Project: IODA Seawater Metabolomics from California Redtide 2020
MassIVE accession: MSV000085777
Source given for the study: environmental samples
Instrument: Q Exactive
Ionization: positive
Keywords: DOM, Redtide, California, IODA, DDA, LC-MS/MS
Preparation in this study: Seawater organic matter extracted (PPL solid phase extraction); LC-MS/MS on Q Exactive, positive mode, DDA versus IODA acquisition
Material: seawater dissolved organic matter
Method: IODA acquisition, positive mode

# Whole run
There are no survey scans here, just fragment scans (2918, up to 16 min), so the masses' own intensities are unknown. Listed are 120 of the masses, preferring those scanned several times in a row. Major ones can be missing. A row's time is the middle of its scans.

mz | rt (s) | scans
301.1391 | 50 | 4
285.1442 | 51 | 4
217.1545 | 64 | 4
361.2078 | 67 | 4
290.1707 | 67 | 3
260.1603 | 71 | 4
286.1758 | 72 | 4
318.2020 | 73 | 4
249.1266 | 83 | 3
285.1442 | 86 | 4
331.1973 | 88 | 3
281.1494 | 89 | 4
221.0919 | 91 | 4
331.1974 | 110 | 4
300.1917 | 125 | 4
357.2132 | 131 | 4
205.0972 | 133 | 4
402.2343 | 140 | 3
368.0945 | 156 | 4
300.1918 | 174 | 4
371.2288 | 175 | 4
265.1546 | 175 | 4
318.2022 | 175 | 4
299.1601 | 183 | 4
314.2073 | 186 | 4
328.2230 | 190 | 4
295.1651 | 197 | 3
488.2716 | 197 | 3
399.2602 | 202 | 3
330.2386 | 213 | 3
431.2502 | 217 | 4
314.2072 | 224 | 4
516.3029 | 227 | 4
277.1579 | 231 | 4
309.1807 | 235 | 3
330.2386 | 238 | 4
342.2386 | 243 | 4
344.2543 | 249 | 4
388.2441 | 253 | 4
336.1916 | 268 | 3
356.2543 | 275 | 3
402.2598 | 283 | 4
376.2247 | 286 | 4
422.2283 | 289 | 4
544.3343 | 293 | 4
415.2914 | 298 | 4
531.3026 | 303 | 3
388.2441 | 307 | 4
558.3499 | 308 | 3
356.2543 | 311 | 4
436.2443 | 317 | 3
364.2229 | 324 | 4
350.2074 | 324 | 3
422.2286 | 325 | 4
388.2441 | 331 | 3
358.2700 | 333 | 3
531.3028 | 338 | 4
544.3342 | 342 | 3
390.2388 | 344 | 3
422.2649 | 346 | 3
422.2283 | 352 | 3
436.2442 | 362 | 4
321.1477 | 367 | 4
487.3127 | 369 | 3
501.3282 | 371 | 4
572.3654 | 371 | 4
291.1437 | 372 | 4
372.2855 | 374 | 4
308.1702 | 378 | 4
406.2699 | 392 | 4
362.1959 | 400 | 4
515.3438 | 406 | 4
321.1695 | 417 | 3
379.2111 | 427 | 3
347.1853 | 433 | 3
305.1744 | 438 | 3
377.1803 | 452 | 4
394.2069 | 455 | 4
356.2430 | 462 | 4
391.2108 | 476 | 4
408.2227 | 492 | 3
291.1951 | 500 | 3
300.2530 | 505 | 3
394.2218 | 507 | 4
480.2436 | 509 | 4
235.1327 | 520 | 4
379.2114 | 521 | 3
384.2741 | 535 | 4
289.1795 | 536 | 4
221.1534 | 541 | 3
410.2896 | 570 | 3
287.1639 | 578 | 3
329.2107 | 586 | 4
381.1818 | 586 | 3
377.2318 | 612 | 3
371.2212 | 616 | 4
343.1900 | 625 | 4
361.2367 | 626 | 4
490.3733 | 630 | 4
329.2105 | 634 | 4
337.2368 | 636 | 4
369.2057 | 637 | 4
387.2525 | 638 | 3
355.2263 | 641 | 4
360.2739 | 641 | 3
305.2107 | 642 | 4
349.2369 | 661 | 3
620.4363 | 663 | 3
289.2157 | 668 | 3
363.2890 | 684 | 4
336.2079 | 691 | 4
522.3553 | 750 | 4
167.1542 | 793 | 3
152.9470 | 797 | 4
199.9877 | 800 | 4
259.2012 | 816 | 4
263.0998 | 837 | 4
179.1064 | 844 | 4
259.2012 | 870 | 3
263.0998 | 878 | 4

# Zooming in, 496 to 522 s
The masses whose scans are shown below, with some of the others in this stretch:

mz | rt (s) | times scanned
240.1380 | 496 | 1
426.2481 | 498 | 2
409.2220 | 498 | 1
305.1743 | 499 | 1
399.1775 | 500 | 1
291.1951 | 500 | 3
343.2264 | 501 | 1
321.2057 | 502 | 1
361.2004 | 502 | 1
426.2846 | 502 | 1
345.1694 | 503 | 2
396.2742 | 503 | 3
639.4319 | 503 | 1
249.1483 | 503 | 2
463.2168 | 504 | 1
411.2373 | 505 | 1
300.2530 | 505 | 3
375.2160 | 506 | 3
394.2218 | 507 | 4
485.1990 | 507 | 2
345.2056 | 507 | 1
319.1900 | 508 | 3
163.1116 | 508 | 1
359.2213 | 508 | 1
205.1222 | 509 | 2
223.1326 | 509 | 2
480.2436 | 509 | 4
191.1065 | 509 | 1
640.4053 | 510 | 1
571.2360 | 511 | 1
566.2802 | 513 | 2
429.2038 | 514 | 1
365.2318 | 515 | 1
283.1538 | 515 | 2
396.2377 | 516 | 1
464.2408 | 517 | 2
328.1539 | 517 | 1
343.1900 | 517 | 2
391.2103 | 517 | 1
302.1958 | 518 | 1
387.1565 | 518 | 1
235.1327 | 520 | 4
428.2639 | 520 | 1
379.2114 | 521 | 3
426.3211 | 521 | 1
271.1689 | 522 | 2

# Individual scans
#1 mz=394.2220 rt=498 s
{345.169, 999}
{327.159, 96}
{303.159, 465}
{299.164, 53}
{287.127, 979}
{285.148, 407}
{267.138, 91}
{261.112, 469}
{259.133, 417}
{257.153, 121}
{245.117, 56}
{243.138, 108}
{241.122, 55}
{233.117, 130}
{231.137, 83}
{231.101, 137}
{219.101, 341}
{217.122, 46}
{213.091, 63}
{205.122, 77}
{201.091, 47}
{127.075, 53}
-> C21H32NO6+; most likely C21H28O6 as [M+NH4]+. No structure assigned.
Peak assignments:
- 127.075 C7H11O2+
- 201.091 C13H13O2+
- 205.122 C13H17O2+
- 213.091 C14H13O2+
- 217.122 C14H17O2+
- 219.101 C13H15O3+
- 231.101 C14H15O3+
- 233.117 C14H17O3+
- 243.138 C16H19O2+
- 245.117 C15H17O3+
- 257.153 C17H21O2+
- 259.133 C16H19O3+
- 261.112 C15H17O4+
- 267.138 C18H19O2+
- 285.148 C18H21O3+
- 299.164 C19H23O3+
- 303.159 C18H23O4+ (C3H9NO2 lost)
- 327.159 C20H23O4+
- 345.169 C20H25O5+

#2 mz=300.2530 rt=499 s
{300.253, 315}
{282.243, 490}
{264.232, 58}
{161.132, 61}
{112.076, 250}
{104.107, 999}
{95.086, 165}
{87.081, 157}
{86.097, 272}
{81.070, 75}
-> C17H34NO3+; most likely C17H33NO3 as [M+H]+. No structure assigned.
Peak assignments:
- 81.070 C6H9+
- 86.097 C5H12N+
- 87.081 C5H11O+
- 95.086 C7H11+
- 104.107 C5H14NO+
- 112.076 C6H10NO+
- 161.132 C12H17+
- 264.232 C17H30NO+ (2 H2O lost)
- 282.243 C17H32NO2+ (H2O lost)
- 300.253 precursor

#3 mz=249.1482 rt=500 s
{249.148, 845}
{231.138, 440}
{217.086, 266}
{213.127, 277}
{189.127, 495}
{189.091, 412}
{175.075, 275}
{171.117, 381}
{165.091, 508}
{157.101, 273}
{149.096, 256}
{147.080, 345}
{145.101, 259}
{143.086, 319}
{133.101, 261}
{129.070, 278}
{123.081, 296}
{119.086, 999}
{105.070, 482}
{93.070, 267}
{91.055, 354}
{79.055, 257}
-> Ion formula C15H21O3+; adduct and structure open. Class: Prenol lipids.
Peak assignments:
- 79.055 C6H7+
- 91.055 C7H7+
- 93.070 C7H9+
- 105.070 C8H9+
- 119.086 C9H11+
- 123.081 C8H11O+
- 129.070 C10H9+
- 133.101 C10H13+
- 143.086 C11H11+
- 145.101 C11H13+
- 147.080 C10H11O+
- 149.096 C10H13O+
- 157.101 C12H13+ (C3H8O3 lost)
- 165.091 C10H13O2+ (C5H8O lost)
- 171.117 C13H15+ (C2H6O3 lost)
- 175.075 C11H11O2+ (C4H10O lost)
- 189.091 C12H13O2+ (C3H8O lost)
- 189.127 C13H17O+ (C2H4O2 lost)
- 213.127 C15H17O+ (2 H2O lost)
- 231.138 C15H19O2+ (H2O lost)
- 249.148 precursor

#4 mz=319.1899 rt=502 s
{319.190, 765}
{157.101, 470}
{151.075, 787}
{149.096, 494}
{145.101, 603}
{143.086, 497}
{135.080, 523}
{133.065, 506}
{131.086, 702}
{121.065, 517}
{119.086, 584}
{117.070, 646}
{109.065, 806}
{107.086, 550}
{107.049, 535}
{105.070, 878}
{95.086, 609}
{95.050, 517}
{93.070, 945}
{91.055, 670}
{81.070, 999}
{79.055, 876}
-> Tentatively the lipid FA 18:6;O2 methyl ester (C19H26O4, [M+H]+).
Peak assignments:
- 79.055 C6H7+
- 81.070 C6H9+
- 91.055 C7H7+
- 93.070 C7H9+
- 95.050 C6H7O+
- 95.086 C7H11+
- 105.070 C8H9+
- 107.049 C7H7O+
- 107.086 C8H11+
- 109.065 C7H9O+
- 117.070 C9H9+
- 119.086 C9H11+
- 121.065 C8H9O+
- 131.086 C10H11+
- 133.065 C9H9O+
- 135.080 C9H11O+
- 143.086 C11H11+
- 145.101 C11H13+
- 149.096 C10H13O+
- 151.075 C9H11O2+
- 157.101 C12H13+
- 319.190 precursor

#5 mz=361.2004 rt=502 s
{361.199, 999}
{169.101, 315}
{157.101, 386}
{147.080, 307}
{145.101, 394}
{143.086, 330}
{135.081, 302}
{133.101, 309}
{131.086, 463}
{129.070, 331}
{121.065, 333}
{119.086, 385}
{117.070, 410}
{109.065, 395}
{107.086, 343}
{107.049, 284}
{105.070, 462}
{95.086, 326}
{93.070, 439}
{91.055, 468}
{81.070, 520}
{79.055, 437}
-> Ion formula C21H29O5+; adduct and structure open.
Peak assignments:
- 79.055 C6H7+
- 81.070 C6H9+
- 91.055 C7H7+
- 93.070 C7H9+
- 95.086 C7H11+
- 105.070 C8H9+
- 107.049 C7H7O+
- 107.086 C8H11+
- 109.065 C7H9O+
- 117.070 C9H9+
- 119.086 C9H11+
- 121.065 C8H9O+
- 129.070 C10H9+
- 131.086 C10H11+
- 133.101 C10H13+
- 135.081 C9H11O+
- 143.086 C11H11+
- 145.101 C11H13+
- 147.080 C10H11O+
- 157.101 C12H13+
- 169.101 C13H13+
- 361.199 precursor

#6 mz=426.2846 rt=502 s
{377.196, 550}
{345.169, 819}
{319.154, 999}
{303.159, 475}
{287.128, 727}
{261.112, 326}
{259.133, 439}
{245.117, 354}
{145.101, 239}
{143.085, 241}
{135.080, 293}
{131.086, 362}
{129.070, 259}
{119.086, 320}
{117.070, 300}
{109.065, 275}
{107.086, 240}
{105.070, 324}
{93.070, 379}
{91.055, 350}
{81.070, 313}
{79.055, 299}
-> Best ion formula, uncertain: C23H40NO6+.
Structure candidates for C23H36O6 [M+NH4]+, most likely first:
- CCC=CCC=CCC(O)C1CC(O)C(C=CC(O)CC=CCCC(=O)OC)O1 (10%)
- something else (90%)
Peak assignments:
- 79.055 C6H7+
- 81.070 C6H9+
- 91.055 C7H7+
- 93.070 C7H9+
- 105.070 C8H9+
- 107.086 C8H11+
- 109.065 C7H9O+
- 117.070 C9H9+
- 119.086 C9H11+
- 129.070 C10H9+
- 131.086 C10H11+
- 135.080 C9H11O+
- 143.085 C11H11+
- 145.101 C11H13+

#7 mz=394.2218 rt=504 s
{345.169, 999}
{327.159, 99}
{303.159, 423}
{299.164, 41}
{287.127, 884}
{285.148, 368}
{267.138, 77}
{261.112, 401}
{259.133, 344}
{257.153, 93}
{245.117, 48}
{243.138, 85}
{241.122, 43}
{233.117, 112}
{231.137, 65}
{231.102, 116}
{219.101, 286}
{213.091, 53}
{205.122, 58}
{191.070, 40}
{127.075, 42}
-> C21H32NO6+; most likely C21H28O6 as [M+NH4]+. No structure assigned.
Peak assignments:
- 127.075 C7H11O2+
- 191.070 C11H11O3+
- 205.122 C13H17O2+
- 213.091 C14H13O2+
- 219.101 C13H15O3+
- 231.102 C14H15O3+
- 233.117 C14H17O3+
- 243.138 C16H19O2+
- 245.117 C15H17O3+
- 257.153 C17H21O2+
- 259.133 C16H19O3+
- 261.112 C15H17O4+
- 267.138 C18H19O2+
- 285.148 C18H21O3+
- 299.164 C19H23O3+
- 303.159 C18H23O4+ (C3H9NO2 lost)
- 327.159 C20H23O4+
- 345.169 C20H25O5+

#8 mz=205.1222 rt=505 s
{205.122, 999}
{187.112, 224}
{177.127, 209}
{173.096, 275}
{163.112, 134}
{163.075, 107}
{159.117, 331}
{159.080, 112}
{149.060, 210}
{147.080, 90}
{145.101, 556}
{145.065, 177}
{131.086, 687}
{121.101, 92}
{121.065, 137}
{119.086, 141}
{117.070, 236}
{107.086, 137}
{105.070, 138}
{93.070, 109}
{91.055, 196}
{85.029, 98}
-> Ion formula C13H17O2+; adduct and structure open.
Peak assignments:
- 85.029 C4H5O2+
- 91.055 C7H7+
- 93.070 C7H9+
- 105.070 C8H9+
- 107.086 C8H11+ (C5H6O2 lost)
- 117.070 C9H9+ (C4H8O2 lost)
- 119.086 C9H11+ (C4H6O2 lost)
- 121.065 C8H9O+ (C5H8O lost)
- 121.101 C9H13+ (C4H4O2 lost)
- 131.086 C10H11+ (C3H6O2 lost)
- 145.065 C10H9O+ (C3H8O lost)
- 145.101 C11H13+ (C2H4O2 lost)
- 147.080 C10H11O+ (C3H6O lost)
- 149.060 C9H9O2+ (C4H8 lost)
- 159.080 C11H11O+ (C2H6O lost)
- 159.117 C12H15+ (CH2O2 lost)
- 163.075 C10H11O2+ (C3H6 lost)
- 163.112 C11H15O+ (C2H2O lost)
- 173.096 C12H13O+ (CH4O lost)
- 177.127 C12H17O+ (CO lost)
- 187.112 C13H15O+ (H2O lost)
- 205.122 precursor

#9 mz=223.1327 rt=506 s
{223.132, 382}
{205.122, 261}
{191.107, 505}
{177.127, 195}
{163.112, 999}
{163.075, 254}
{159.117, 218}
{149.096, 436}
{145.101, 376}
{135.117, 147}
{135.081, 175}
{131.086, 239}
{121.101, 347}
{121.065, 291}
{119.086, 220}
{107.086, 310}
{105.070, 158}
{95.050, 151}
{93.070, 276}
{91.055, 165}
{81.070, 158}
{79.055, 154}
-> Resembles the [M+H-H2O]+ spectrum of Dihydroartemisinin (CC1CCC2C(C)C(O)OC3OC4(C)CCC1C32OO4, m/z 267.1591); the precursor differs by -C2H4O. That gives C13H19O3+. The link is tentative.
Peak assignments:
- 79.055 C6H7+
- 81.070 C6H9+
- 91.055 C7H7+
- 93.070 C7H9+
- 95.050 C6H7O+
- 105.070 C8H9+
- 107.086 C8H11+
- 119.086 C9H11+
- 121.065 C8H9O+
- 121.101 C9H13+
- 131.086 C10H11+ (C3H8O3 lost)
- 135.081 C9H11O+ (C4H8O2 lost)
- 135.117 C10H15+ (C3H4O3 lost)
- 145.101 C11H13+ (C2H6O3 lost)
- 149.096 C10H13O+ (C3H6O2 lost)
- 159.117 C12H15+ (CH2O2 + H2O lost)
- 163.112 C11H15O+ (C2H4O2 lost)
- 177.127 C12H17O+ (CH2O2 lost)
- 191.107 C12H15O2+ (CH4O lost)
- 205.122 C13H17O2+ (H2O lost)
- 223.132 precursor

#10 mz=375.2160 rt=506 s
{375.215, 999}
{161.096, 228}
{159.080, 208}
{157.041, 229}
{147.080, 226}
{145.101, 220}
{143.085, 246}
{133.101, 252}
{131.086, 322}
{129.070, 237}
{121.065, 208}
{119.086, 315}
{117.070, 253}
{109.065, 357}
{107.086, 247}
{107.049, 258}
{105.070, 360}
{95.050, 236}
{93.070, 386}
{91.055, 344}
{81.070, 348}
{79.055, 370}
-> Ion formula C22H31O5+; adduct and structure open.
Peak assignments:
- 79.055 C6H7+
- 81.070 C6H9+
- 91.055 C7H7+
- 93.070 C7H9+
- 95.050 C6H7O+
- 105.070 C8H9+
- 107.049 C7H7O+
- 107.086 C8H11+
- 109.065 C7H9O+
- 117.070 C9H9+
- 119.086 C9H11+
- 121.065 C8H9O+
- 129.070 C10H9+
- 131.086 C10H11+
- 133.101 C10H13+
- 143.085 C11H11+
- 145.101 C11H13+
- 147.080 C10H11O+
- 159.080 C11H11O+
- 161.096 C11H13O+
- 375.215 precursor

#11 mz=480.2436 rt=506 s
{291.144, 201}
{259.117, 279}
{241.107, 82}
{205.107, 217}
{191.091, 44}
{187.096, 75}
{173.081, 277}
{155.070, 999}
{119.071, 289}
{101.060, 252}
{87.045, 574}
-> C21H38NO11+; most likely C21H34O11 as [M+NH4]+. No structure assigned. Class: Carboxylic acids and derivatives.
Structure candidates for C21H34O11 [M+NH4]+, most likely first:
- COC(=O)CC(C)OC(=O)CC(C)OC(=O)CC(C)OC(=O)CC(C)OC(=O)CC(C)O (in silico) (18%)
- something else (82%)
Peak assignments:
- 87.045 C4H7O2+
- 101.060 C5H9O2+
- 119.071 C5H11O3+
- 155.070 C8H11O3+
- 173.081 C8H13O4+
- 187.096 C9H15O4+
- 191.091 C8H15O5+
- 205.107 C9H17O5+
- 241.107 C12H17O5+
- 259.117 C12H19O6+
- 291.144 C13H23O7+

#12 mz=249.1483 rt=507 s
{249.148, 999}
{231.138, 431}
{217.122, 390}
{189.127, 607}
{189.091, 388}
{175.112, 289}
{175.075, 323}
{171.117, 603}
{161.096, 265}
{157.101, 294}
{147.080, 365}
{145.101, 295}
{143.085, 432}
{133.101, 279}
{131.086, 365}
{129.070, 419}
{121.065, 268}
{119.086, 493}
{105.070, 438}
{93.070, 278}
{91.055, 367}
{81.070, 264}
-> Ion formula C15H21O3+; adduct and structure open. Class: Prenol lipids.
Peak assignments:
- 81.070 C6H9+
- 91.055 C7H7+
- 93.070 C7H9+
- 105.070 C8H9+
- 119.086 C9H11+
- 121.065 C8H9O+
- 129.070 C10H9+
- 131.086 C10H11+
- 133.101 C10H13+
- 143.085 C11H11+
- 145.101 C11H13+
- 147.080 C10H11O+
- 157.101 C12H13+ (C3H8O3 lost)
- 161.096 C11H13O+ (C4H8O2 lost)
- 171.117 C13H15+ (C2H6O3 lost)
- 175.075 C11H11O2+ (C4H10O lost)
- 175.112 C12H15O+ (C3H6O2 lost)
- 189.091 C12H13O2+ (C3H8O lost)
- 189.127 C13H17O+ (C2H4O2 lost)
- 217.122 C14H17O2+ (CH4O lost)
- 231.138 C15H19O2+ (H2O lost)
- 249.148 precursor

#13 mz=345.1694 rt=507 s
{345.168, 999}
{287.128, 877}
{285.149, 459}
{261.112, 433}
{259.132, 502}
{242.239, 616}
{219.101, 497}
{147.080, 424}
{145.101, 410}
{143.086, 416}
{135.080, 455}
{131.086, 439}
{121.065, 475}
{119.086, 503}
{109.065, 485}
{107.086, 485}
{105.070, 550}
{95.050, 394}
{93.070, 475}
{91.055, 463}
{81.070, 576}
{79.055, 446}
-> Ion formula C20H25O5+; adduct and structure open.
Peak assignments:
- 79.055 C6H7+
- 81.070 C6H9+
- 91.055 C7H7+
- 93.070 C7H9+
- 95.050 C6H7O+
- 105.070 C8H9+
- 107.086 C8H11+
- 109.065 C7H9O+
- 119.086 C9H11+
- 121.065 C8H9O+
- 131.086 C10H11+
- 135.080 C9H11O+
- 143.086 C11H11+
- 145.101 C11H13+
- 147.080 C10H11O+
- 219.101 C13H15O3+
- 261.112 C15H17O4+ (C5H8O lost)
- 285.149 C18H21O3+ (C2H4O2 lost)
- 287.128 C17H19O4+ (C3H6O lost)
- 345.168 precursor

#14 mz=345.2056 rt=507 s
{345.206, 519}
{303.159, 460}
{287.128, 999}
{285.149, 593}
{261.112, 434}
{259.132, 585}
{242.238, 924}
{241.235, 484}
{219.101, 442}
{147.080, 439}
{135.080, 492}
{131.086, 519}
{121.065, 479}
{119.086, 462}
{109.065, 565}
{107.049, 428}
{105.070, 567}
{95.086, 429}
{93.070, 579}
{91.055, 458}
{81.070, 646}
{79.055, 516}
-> C21H29O4+; most likely C21H28O4 as [M+H]+. No structure assigned.
Peak assignments:
- 79.055 C6H7+
- 81.070 C6H9+
- 91.055 C7H7+
- 93.070 C7H9+
- 95.086 C7H11+
- 105.070 C8H9+
- 107.049 C7H7O+
- 109.065 C7H9O+
- 119.086 C9H11+
- 121.065 C8H9O+
- 131.086 C10H11+
- 135.080 C9H11O+
- 147.080 C10H11O+
- 219.101 C13H15O3+
- 259.132 C16H19O3+ (C5H10O lost)
- 261.112 C15H17O4+ (C6H12 lost)
- 285.149 C18H21O3+ (C3H8O lost)
- 287.128 C17H19O4+ (C4H10 lost)
- 303.159 C18H23O4+ (C3H6 lost)
- 345.206 precursor

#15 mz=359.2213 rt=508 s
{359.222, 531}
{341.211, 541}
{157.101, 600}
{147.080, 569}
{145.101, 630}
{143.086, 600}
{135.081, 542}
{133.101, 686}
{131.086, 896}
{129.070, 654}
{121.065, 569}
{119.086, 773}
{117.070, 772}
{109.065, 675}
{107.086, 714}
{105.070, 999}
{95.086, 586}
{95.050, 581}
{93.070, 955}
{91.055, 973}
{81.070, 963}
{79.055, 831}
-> C22H31O4+; most likely C22H30O4 as [M+H]+. No structure assigned.
Structure candidates for C22H30O4 [M+H]+, most likely first:
- Canrenoic acid, CC12CCC(=O)C=C1C=CC1C2CCC2(C)C1CCC2(O)CCC(=O)O (24%)
- 13-epi-13-J4-NeuroP, CCC1C(=O)C=CC1C=CC(O)CC=CCC=CCC=CCCC(=O)O (4%)
- something else (72%)
Peak assignments:
- 79.055 C6H7+
- 81.070 C6H9+
- 91.055 C7H7+
- 93.070 C7H9+
- 95.050 C6H7O+
- 95.086 C7H11+
- 105.070 C8H9+
- 107.086 C8H11+
- 109.065 C7H9O+
- 117.070 C9H9+
- 119.086 C9H11+
- 121.065 C8H9O+
- 129.070 C10H9+
- 131.086 C10H11+
- 133.101 C10H13+
- 135.081 C9H11O+
- 143.086 C11H11+
- 145.101 C11H13+
- 147.080 C10H11O+
- 157.101 C12H13+
- 341.211 C22H29O3+ (H2O lost)
- 359.222 precursor

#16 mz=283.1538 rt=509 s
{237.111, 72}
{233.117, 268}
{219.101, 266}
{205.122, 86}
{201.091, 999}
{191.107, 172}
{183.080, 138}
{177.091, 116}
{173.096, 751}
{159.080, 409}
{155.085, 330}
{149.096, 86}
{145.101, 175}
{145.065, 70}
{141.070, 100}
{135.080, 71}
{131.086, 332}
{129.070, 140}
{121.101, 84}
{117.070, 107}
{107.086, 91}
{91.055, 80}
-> C15H23O5+; most likely C15H22O5 as [M+H]+. No structure assigned.
Peak assignments:
- 91.055 C7H7+
- 107.086 C8H11+
- 117.070 C9H9+
- 121.101 C9H13+
- 129.070 C10H9+
- 131.086 C10H11+
- 135.080 C9H11O+
- 141.070 C11H9+
- 145.065 C10H9O+
- 145.101 C11H13+
- 149.096 C10H13O+
- 155.085 C12H11+
- 173.096 C12H13O+
- 177.091 C11H13O2+
- 183.080 C13H11O+
- 191.107 C12H15O2+ (C3H8O3 lost)
- 201.091 C13H13O2+
- 205.122 C13H17O2+ (C2H6O3 lost)
- 219.101 C13H15O3+
- 233.117 C14H17O3+
- 237.111 C13H17O4+ (C2H6O lost)

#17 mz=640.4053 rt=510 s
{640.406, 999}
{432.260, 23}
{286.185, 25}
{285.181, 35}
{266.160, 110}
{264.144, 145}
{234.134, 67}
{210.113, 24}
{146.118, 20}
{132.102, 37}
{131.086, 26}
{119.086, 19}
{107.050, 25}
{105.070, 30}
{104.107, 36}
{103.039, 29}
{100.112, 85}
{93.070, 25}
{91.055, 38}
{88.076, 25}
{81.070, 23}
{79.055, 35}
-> Ranked ion formulas (unconfirmed): C34H58NO10+ 0.65. Assuming C34H58NO10+: assigned product ions: 432.260 C21H38NO8+, 266.160 C11H24NO6+, 264.144 C11H22NO6+, 234.134 C10H20NO5+, 210.113 C11H16NO3+, 131.086 C10H11+, 119.086 C9H11+, 107.050 C7H7O+, 105.070 C8H9+, 103.039 C4H7O3+, 93.070 C7H9+, 91.055 C7H7+, 81.070 C6H9+, 79.055 C6H7+.

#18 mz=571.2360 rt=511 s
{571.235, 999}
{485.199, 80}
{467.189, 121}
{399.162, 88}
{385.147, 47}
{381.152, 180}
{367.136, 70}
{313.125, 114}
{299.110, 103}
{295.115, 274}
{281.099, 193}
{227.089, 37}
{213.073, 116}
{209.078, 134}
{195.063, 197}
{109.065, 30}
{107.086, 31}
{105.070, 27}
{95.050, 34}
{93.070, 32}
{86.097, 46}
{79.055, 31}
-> Small ions: 109.065 C7H9O+, 107.086 C8H11+, 105.070 C8H9+, 95.050 C6H7O+, 93.070 C7H9+, 86.097 C5H12N+.

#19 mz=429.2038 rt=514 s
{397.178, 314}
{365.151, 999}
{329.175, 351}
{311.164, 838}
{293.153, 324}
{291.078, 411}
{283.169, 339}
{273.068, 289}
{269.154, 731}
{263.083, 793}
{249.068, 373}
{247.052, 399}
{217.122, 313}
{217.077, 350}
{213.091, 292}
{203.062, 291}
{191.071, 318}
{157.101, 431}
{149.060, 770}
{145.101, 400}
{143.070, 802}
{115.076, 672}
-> Reads as calcium adduct ion (CaC16H38N2O6Cl+).

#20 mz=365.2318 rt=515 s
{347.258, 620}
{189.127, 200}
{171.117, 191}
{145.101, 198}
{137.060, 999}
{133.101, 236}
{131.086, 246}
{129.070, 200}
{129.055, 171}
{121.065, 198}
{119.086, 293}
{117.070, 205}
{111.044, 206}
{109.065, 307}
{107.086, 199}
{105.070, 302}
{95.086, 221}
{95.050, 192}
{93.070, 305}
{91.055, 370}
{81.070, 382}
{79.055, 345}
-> C21H33O5+; most likely C21H32O5 as [M+H]+. No structure assigned.
Peak assignments:
- 79.055 C6H7+
- 81.070 C6H9+
- 91.055 C7H7+
- 93.070 C7H9+
- 95.050 C6H7O+
- 95.086 C7H11+
- 105.070 C8H9+
- 107.086 C8H11+
- 109.065 C7H9O+
- 111.044 C6H7O2+
- 117.070 C9H9+
- 119.086 C9H11+
- 121.065 C8H9O+
- 129.055 C6H9O3+
- 129.070 C10H9+
- 131.086 C10H11+
- 133.101 C10H13+
- 137.060 C8H9O2+
- 145.101 C11H13+
- 171.117 C13H15+
- 189.127 C13H17O+

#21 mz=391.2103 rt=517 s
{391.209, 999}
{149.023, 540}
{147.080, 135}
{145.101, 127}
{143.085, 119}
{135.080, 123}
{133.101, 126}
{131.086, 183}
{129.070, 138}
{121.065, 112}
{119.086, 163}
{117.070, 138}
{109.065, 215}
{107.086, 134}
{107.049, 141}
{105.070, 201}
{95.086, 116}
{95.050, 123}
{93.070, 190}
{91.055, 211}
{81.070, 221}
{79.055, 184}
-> Ranked ion formulas (unconfirmed): C22H31O6+ 0.53. Assuming C22H31O6+: fragment formulas: 149.023 C8H5O3+, 147.080 C10H11O+, 145.101 C11H13+, 143.085 C11H11+, 135.080 C9H11O+, 133.101 C10H13+, 131.086 C10H11+, 129.070 C10H9+, 121.065 C8H9O+, 119.086 C9H11+, 117.070 C9H9+, 109.065 C7H9O+, 107.086 C8H11+, 107.049 C7H7O+, 105.070 C8H9+, 95.086 C7H11+, 95.050 C6H7O+, 93.070 C7H9+, 91.055 C7H7+, 81.070 C6H9+, 79.055 C6H7+.

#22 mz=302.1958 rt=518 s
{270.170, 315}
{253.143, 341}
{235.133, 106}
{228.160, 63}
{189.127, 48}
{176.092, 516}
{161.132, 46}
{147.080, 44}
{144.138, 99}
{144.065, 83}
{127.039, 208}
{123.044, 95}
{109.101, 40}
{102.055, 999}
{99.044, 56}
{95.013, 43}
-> Ion formula C15H28NO5+; adduct and structure open.
Peak assignments:
- 95.013 C5H3O2+
- 99.044 C5H7O2+
- 102.055 C4H8NO2+
- 109.101 C8H13+
- 123.044 C7H7O2+
- 127.039 C6H7O3+
- 144.065 C6H10NO3+
- 144.138 C8H18NO+
- 147.080 C10H11O+
- 161.132 C12H17+
- 176.092 C7H14NO4+
- 189.127 C13H17O+
- 228.160 C12H22NO3+ (C3H6O2 lost)
- 235.133 C14H19O3+
- 253.143 C14H21O4+
- 270.170 C14H24NO4+ (CH4O lost)

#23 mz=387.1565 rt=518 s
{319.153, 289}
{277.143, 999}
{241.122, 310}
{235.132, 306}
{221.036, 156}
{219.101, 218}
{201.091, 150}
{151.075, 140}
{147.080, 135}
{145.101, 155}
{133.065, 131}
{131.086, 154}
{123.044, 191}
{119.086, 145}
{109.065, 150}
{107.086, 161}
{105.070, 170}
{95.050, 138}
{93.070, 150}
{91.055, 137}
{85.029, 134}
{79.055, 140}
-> Small ions: 145.101 C11H13+, 131.086 C10H11+, 123.044 C7H7O2+, 119.086 C9H11+, 109.065 C7H9O+, 107.086 C8H11+, 105.070 C8H9+, 95.050 C6H7O+, 93.070 C7H9+, 91.055 C7H7+, 85.029 C4H5O2+, 79.055 C6H7+.

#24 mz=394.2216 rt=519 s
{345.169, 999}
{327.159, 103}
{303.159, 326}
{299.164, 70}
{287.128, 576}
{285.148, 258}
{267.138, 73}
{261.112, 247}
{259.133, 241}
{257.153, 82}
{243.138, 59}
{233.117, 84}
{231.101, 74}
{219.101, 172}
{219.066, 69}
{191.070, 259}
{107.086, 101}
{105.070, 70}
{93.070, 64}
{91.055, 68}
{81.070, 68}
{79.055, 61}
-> C21H32NO6+; most likely C21H28O6 as [M+NH4]+. No structure assigned.
Peak assignments:
- 79.055 C6H7+
- 81.070 C6H9+
- 91.055 C7H7+
- 93.070 C7H9+
- 105.070 C8H9+
- 107.086 C8H11+
- 191.070 C11H11O3+
- 219.066 C12H11O4+
- 219.101 C13H15O3+
- 231.101 C14H15O3+
- 233.117 C14H17O3+
- 243.138 C16H19O2+
- 257.153 C17H21O2+
- 259.133 C16H19O3+
- 261.112 C15H17O4+
- 267.138 C18H19O2+
- 285.148 C18H21O3+
- 299.164 C19H23O3+
- 303.159 C18H23O4+ (C3H9NO2 lost)
- 327.159 C20H23O4+
- 345.169 C20H25O5+

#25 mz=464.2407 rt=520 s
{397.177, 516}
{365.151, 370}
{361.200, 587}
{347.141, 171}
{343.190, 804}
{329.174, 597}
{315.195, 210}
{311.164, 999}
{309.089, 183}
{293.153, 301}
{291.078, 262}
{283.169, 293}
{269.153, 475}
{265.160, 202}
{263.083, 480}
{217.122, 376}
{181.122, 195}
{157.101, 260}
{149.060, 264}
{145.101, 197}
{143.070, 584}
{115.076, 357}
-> Small ions: 157.101 C12H13+, 145.101 C11H13+, 143.070 C7H11O3+, 115.076 C6H11O2+.

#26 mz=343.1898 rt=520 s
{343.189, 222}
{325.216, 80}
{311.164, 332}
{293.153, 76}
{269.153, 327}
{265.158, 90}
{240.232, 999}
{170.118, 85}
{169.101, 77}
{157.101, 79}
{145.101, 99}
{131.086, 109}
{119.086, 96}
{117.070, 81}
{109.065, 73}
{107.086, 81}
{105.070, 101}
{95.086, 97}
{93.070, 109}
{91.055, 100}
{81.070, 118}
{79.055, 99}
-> Best ion formula, uncertain: C21H27O4+.
Peak assignments:
- 79.055 C6H7+
- 81.070 C6H9+
- 91.055 C7H7+
- 93.070 C7H9+
- 95.086 C7H11+
- 105.070 C8H9+
- 107.086 C8H11+
- 109.065 C7H9O+
- 117.070 C9H9+
- 119.086 C9H11+
- 131.086 C10H11+
- 145.101 C11H13+
- 157.101 C12H13+
- 169.101 C13H13+
- 265.158 C19H21O+ (C2H6O3 lost)
- 269.153 C18H21O2+ (C3H6O2 lost)
- 293.153 C20H21O2+
- 311.164 C20H23O3+ (CH4O lost)
- 343.189 precursor

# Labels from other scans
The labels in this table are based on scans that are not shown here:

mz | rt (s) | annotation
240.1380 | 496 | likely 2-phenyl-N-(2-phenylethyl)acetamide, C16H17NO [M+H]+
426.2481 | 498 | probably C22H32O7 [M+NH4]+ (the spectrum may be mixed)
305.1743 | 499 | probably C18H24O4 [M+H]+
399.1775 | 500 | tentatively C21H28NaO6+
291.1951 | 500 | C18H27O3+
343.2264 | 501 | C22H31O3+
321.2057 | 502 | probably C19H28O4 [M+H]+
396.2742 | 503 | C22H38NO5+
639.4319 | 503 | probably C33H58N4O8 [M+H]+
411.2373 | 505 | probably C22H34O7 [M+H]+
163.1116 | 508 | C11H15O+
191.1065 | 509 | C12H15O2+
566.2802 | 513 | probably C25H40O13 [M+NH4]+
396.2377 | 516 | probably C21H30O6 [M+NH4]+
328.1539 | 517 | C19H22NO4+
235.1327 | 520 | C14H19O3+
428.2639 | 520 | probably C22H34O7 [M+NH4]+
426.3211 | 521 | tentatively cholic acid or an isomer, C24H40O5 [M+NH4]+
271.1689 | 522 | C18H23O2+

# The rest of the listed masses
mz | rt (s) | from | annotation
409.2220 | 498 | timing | probably [M+H]+ of the molecule that gives 426.2481 (C22H32O7)
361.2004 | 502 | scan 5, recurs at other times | C21H29O5+ (perhaps background, or a peak's tail)
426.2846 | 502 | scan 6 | tentatively C23H40NO6+
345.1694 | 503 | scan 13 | C20H25O5+
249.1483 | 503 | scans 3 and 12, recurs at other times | C15H21O3+ (perhaps background, or a peak's tail)
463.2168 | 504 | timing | probably [M+H]+ of the molecule that gives 480.2436 (C21H34O11)
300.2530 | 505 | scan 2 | probably C17H33NO3 [M+H]+
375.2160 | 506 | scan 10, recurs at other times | C22H31O5+ (perhaps background, or a peak's tail)
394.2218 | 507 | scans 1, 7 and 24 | probably C21H28O6 [M+NH4]+
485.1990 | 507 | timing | probably [M+Na]+ of the molecule that gives 480.2436 (C21H34O11)
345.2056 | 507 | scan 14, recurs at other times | probably C21H28O4 [M+H]+ (perhaps background, or a peak's tail)
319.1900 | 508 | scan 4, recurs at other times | tentatively FA 18:6;O2 methyl ester, C19H26O4 [M+H]+ (perhaps background, or a peak's tail)
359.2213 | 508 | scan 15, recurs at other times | probably C22H30O4 [M+H]+ (perhaps background, or a peak's tail)
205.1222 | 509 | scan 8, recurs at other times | C13H17O2+ (perhaps background, or a peak's tail)
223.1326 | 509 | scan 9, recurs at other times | C13H19O3+ (perhaps background, or a peak's tail)
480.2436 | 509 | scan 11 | probably C21H34O11 [M+NH4]+
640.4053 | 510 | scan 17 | unknown
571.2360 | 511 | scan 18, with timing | probably [M+Na]+ of the molecule that gives 566.2802 (C25H40O13)
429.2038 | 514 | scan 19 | probably a calcium adduct ion
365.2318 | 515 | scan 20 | probably C21H32O5 [M+H]+
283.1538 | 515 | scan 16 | probably C15H22O5 [M+H]+
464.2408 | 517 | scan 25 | unknown
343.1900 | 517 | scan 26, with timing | probably [M+H-2H2O]+ of the molecule that gives 396.2377 (C21H30O6)
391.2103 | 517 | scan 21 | unknown
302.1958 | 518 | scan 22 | C15H28NO5+
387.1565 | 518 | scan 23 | unknown
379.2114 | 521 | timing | probably [M+H]+ of the molecule that gives 396.2377 (C21H30O6)

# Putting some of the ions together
- At 498 s, 2 masses probably come from one molecule, C22H32O7: 426.2481 [M+NH4]+ and 409.2220 [M+H]+.
- At 509 s, 3 masses probably come from one molecule, C21H34O11: 480.2436 [M+NH4]+, 463.2168 [M+H]+ and 485.1990 [M+Na]+.
- At 513 s, 2 masses probably come from one molecule, C25H40O13: 566.2802 [M+NH4]+ and 571.2360 [M+Na]+.
- At 516 s, 3 masses probably come from one molecule, C21H30O6: 396.2377 [M+NH4]+, 379.2114 [M+H]+ and 343.1900 [M+H-2H2O]+.